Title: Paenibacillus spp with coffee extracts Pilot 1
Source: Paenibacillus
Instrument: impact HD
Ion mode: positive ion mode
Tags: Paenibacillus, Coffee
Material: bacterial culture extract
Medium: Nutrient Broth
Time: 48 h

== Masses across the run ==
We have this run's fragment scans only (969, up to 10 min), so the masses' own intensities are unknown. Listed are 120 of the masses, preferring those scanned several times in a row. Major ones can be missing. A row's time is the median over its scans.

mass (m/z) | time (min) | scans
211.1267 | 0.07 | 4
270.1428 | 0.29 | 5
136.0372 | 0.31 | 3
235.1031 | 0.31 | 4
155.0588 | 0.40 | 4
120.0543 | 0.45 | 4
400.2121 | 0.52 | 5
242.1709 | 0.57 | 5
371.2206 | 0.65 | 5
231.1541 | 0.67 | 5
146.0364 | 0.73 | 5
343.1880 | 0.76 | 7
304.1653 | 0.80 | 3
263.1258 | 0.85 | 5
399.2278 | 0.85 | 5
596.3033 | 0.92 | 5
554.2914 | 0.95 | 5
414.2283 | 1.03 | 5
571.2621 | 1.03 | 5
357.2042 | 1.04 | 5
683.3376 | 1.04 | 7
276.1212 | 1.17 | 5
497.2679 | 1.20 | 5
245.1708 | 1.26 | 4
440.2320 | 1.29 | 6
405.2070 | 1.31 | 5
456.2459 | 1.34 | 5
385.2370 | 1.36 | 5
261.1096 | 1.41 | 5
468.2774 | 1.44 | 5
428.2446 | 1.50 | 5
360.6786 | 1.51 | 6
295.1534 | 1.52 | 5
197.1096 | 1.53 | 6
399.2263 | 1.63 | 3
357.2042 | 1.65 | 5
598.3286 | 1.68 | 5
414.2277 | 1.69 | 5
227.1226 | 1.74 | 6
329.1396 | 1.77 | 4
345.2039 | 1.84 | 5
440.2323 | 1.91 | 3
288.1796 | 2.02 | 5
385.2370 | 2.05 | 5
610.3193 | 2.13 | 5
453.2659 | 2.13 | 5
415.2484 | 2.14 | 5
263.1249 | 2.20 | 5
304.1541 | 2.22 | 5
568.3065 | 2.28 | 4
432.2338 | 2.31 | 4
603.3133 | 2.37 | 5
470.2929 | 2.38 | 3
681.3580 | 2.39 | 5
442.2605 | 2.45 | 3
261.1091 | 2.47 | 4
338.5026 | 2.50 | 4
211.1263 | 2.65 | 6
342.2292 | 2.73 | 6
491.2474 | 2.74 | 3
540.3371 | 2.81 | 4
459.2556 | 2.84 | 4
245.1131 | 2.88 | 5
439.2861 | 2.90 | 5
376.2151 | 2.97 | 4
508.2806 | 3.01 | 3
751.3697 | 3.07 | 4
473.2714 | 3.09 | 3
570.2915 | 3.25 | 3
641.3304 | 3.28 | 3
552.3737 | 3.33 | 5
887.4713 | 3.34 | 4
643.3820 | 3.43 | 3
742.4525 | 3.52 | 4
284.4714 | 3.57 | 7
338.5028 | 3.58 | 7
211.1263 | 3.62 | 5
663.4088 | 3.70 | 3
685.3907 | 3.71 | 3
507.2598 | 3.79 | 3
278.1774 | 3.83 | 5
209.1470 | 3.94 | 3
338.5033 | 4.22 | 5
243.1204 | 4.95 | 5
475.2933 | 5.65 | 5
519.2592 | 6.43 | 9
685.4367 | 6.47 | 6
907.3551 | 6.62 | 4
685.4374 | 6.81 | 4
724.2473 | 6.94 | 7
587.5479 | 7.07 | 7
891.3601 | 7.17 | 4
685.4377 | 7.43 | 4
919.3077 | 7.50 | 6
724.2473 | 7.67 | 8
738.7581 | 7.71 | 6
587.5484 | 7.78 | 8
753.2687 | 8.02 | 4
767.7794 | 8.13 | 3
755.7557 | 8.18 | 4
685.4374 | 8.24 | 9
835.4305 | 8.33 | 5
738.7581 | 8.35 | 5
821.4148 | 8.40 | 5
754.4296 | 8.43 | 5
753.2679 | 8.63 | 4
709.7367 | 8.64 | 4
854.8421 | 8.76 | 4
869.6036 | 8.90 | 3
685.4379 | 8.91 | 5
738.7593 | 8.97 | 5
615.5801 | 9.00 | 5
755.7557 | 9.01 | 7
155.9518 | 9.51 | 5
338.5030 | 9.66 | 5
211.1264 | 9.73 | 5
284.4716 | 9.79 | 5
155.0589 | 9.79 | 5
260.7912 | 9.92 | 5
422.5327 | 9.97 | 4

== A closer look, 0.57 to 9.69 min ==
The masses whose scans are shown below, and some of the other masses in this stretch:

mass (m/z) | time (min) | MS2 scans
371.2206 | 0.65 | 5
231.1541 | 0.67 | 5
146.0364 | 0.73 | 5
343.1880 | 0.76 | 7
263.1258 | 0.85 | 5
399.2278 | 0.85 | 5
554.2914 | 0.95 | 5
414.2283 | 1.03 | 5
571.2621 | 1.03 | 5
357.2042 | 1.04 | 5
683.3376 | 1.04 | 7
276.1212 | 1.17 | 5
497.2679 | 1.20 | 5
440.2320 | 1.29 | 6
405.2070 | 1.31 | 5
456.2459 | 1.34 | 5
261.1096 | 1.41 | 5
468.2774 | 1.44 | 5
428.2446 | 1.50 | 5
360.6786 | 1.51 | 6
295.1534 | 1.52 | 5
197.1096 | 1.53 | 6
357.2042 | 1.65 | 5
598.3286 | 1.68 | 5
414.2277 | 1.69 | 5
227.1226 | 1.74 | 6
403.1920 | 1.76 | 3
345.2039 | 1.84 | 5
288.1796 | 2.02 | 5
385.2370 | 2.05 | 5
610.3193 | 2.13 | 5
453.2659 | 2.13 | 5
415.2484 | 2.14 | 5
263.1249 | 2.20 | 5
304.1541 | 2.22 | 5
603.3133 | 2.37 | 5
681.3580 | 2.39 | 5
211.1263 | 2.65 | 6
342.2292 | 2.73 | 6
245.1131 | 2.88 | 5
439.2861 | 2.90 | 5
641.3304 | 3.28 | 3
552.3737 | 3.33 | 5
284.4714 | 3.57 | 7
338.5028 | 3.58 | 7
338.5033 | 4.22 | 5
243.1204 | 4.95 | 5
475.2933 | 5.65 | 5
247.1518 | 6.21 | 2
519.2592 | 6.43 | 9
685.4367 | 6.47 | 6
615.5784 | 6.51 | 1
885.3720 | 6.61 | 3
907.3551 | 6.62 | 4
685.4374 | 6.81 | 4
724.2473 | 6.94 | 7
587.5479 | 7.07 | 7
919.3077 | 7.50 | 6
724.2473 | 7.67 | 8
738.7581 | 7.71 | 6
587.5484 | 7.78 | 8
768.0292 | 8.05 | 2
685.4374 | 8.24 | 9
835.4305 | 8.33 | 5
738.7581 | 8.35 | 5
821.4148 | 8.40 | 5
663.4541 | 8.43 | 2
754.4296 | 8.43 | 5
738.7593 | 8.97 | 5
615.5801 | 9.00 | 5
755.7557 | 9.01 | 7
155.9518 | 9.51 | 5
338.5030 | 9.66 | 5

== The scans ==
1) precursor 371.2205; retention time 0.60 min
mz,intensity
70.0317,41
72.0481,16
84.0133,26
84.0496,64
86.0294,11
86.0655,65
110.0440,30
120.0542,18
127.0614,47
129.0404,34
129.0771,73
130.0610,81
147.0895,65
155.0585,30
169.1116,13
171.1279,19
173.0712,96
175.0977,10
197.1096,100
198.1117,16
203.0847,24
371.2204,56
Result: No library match. No formula scored well.

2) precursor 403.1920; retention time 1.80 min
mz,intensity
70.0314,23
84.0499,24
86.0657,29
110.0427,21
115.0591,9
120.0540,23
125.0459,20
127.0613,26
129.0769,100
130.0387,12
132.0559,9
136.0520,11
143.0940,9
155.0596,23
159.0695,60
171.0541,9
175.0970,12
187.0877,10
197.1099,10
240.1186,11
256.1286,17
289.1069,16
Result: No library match. No formula scored well.

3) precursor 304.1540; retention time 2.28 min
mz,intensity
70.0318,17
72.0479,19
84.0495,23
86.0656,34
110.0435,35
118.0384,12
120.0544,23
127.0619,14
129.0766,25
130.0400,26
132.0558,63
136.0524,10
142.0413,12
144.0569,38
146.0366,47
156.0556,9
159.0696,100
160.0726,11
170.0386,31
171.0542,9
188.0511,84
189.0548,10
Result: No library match. No formula scored well. By mass alone: 156.0556 C9H6N3+, 130.0400 C7H4N3+.

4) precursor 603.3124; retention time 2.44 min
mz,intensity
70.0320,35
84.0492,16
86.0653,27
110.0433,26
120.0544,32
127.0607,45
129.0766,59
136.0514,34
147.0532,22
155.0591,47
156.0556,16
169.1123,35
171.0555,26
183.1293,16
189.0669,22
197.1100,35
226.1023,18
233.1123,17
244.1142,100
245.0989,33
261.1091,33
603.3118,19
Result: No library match. No formula scored well. By mass alone: 156.0556 C9H6N3+.

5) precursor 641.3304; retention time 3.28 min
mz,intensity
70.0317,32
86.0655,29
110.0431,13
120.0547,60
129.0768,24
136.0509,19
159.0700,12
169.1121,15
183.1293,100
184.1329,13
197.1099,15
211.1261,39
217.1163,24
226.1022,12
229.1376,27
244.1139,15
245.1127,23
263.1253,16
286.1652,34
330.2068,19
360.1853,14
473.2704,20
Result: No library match. No formula scored well.

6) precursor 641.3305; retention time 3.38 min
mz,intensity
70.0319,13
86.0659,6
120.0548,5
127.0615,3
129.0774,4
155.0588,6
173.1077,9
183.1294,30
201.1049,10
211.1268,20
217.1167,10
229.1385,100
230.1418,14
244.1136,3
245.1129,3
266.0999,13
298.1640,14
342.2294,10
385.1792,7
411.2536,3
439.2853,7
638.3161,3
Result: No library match. No formula scored well. By mass alone: 173.1077 C11H13N2+.

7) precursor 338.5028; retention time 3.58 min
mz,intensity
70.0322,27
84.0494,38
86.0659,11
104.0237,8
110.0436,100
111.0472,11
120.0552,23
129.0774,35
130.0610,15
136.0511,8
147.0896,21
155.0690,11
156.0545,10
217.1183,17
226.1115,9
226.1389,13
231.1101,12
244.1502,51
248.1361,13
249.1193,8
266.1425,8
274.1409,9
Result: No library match. No formula scored well.

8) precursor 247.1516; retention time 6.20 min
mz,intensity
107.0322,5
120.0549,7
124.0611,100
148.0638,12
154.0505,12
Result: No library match. No formula scored well.

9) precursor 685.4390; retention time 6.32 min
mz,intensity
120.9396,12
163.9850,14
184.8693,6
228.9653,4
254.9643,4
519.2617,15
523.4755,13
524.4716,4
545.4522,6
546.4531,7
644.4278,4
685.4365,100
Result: Tentative composition C42H63NaO4P+. Another ion of the same compound would help confirm this.

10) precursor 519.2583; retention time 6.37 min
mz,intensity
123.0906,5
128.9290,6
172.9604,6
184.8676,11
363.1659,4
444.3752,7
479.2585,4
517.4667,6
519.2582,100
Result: Tentative composition C27H34F3N4O3+. This scan alone may not settle the call.

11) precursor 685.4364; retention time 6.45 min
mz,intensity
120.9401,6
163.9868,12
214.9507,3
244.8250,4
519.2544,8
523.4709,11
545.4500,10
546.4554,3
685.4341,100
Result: Composition C42H63NaO4P+; not identified further. Another ion of the same compound would help confirm this.

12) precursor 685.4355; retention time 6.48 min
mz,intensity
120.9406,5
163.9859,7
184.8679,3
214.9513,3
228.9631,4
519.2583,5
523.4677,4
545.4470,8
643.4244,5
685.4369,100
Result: Tentative composition C42H63NaO4P+. Another ion of the same compound would help confirm this.

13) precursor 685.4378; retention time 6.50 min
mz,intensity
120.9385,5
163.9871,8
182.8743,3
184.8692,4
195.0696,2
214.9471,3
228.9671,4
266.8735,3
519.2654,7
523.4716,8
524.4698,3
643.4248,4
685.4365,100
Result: Tentative composition C42H63NaO4P+. Another ion of the same compound would help confirm this.

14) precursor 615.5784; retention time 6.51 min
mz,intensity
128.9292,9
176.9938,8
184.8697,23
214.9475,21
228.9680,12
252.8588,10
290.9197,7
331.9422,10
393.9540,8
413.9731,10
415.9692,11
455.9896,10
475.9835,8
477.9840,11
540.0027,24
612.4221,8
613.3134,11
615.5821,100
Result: Likely inorganic or metal-containing ion.

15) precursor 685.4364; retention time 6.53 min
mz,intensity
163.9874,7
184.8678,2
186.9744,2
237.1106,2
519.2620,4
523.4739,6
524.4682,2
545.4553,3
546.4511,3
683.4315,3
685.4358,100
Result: Tentative composition C42H63NaO4P+. Another ion of the same compound would help confirm this.

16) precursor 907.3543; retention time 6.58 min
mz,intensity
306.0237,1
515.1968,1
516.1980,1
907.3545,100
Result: Tentative composition C42H60NaO20+. This scan alone may not settle the call.

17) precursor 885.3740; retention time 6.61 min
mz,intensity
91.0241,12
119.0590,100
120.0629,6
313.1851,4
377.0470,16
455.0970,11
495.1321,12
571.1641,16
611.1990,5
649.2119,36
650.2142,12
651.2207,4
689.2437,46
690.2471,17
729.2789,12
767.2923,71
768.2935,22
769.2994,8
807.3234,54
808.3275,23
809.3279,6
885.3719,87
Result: Tentative composition C42H61O20+. Another ion of the same compound would help confirm this.

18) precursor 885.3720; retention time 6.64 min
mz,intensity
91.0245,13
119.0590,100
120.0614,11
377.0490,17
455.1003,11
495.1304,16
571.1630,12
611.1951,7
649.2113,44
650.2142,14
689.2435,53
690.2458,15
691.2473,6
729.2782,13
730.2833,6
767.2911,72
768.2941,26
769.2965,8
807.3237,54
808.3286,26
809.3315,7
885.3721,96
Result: Tentative composition C42H61O20+. Another ion of the same compound would help confirm this.

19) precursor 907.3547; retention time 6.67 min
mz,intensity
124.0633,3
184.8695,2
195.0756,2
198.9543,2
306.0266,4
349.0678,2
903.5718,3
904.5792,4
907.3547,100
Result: Tentative composition C42H60NaO20+. This scan alone may not settle the call.

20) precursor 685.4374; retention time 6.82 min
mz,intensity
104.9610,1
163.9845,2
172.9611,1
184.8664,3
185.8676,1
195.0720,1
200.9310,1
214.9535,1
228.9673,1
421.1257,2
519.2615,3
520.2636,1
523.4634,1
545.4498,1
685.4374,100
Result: Tentative composition C42H63NaO4P+. Another ion of the same compound would help confirm this.

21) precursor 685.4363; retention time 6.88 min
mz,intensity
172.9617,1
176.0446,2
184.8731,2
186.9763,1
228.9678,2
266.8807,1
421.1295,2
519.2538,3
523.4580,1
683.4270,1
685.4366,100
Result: Tentative composition C42H63NaO4P+. Another ion of the same compound would help confirm this.

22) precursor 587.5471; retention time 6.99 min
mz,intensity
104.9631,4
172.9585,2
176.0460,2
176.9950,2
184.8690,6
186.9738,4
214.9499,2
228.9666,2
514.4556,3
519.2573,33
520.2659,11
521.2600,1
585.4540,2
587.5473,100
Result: Likely inorganic or metal-containing ion. This scan alone may not settle the call.

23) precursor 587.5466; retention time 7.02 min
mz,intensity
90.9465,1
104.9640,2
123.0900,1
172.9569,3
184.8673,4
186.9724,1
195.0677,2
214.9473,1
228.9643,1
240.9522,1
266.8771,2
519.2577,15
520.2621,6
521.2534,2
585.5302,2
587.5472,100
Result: Likely inorganic or metal-containing ion. This scan alone may not settle the call.

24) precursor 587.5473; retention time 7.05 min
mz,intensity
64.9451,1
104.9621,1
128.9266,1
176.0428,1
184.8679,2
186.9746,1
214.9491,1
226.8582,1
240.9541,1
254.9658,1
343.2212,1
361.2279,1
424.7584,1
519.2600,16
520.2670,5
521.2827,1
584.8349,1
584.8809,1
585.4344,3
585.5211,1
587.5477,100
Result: Likely inorganic or metal-containing ion. This scan alone may not settle the call.

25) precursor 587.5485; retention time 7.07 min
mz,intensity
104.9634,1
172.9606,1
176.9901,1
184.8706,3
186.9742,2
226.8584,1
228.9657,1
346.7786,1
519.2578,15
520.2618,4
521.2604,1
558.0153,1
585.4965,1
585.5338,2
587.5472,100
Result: Likely inorganic or metal-containing ion. This scan alone may not settle the call.

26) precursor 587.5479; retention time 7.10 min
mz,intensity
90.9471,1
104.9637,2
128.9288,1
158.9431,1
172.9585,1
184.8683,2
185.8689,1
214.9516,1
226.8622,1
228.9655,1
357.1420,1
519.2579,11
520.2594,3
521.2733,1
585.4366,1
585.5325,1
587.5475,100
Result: Likely inorganic or metal-containing ion. This scan alone may not settle the call.

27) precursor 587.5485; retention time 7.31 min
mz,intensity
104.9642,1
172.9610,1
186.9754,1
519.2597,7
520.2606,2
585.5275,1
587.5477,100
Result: Likely inorganic or metal-containing ion. This scan alone may not settle the call.

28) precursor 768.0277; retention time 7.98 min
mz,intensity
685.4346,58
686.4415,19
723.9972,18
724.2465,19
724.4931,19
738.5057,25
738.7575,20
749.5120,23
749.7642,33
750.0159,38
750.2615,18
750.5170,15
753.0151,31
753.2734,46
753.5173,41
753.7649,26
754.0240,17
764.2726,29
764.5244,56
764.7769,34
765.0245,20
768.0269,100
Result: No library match. No formula scored well. Mass differences fit H2O to 750.0159.

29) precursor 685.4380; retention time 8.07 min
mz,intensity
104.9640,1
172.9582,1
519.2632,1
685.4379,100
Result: Tentative composition C42H63NaO4P+. Another ion of the same compound would help confirm this.

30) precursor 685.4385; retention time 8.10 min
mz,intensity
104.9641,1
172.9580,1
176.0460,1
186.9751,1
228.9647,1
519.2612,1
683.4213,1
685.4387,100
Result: Tentative composition C42H63NaO4P+. Another ion of the same compound would help confirm this.

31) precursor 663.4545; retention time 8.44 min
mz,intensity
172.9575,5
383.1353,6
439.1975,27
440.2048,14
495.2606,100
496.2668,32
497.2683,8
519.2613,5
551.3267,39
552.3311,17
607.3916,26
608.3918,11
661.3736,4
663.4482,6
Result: Tentative composition C42H64O4P+. The call may need more than this one scan. Much of the strong signal is not assigned to this ion.

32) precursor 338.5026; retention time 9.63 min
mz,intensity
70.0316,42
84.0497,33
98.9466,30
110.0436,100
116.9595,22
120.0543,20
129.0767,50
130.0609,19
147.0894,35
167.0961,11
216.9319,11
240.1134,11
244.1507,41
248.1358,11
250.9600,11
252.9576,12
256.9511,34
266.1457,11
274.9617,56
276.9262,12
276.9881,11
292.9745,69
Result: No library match. No formula scored well.

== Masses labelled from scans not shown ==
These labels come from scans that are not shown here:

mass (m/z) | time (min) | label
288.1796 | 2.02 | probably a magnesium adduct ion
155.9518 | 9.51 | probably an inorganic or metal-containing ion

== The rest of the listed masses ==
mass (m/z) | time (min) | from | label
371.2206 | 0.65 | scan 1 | unlabelled
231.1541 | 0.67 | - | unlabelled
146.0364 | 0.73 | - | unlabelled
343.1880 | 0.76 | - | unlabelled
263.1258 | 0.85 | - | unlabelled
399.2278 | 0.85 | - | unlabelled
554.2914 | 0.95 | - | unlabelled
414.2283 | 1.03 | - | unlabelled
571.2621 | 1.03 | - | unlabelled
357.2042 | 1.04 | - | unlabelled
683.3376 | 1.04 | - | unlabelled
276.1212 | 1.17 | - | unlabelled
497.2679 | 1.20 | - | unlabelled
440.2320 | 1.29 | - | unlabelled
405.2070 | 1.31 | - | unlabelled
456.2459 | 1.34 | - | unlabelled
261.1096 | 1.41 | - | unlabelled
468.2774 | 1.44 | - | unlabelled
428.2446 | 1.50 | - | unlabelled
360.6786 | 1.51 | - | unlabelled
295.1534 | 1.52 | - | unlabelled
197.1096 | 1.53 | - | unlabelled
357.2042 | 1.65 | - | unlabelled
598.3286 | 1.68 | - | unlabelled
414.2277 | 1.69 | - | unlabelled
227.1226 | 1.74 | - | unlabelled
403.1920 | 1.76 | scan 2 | unlabelled
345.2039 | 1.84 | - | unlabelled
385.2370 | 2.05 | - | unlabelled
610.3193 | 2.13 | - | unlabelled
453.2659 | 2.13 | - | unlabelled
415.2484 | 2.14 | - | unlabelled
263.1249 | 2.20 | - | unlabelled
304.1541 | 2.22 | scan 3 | unlabelled
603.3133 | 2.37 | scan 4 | unlabelled
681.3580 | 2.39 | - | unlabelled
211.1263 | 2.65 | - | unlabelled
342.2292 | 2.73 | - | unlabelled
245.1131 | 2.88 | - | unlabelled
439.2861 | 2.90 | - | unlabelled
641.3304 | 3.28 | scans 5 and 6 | unlabelled
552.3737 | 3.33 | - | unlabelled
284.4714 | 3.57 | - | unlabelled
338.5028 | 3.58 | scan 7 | unlabelled
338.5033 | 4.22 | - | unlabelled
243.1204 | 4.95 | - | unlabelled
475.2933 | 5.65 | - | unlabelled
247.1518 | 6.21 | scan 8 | unlabelled
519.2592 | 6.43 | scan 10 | tentatively C27H34F3N4O3+
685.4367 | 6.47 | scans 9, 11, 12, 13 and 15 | tentatively C42H63NaO4P+
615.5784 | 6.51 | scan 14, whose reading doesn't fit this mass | unlabelled
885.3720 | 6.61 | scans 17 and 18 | tentatively C42H61O20+
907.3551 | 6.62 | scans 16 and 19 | tentatively C42H60NaO20+
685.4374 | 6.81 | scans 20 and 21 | tentatively C42H63NaO4P+
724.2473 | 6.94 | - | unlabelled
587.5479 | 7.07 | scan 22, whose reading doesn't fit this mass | unlabelled
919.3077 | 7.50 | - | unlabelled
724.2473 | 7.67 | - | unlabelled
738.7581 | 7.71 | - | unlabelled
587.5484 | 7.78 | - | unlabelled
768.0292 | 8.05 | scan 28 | unlabelled
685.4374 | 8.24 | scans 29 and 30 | tentatively C42H63NaO4P+
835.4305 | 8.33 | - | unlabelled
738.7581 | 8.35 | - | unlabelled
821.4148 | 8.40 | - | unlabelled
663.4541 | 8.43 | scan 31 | tentatively C42H64O4P+ (the spectrum may be mixed)
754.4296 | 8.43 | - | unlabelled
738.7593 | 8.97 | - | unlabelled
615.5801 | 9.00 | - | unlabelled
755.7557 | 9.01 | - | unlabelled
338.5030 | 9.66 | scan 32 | unlabelled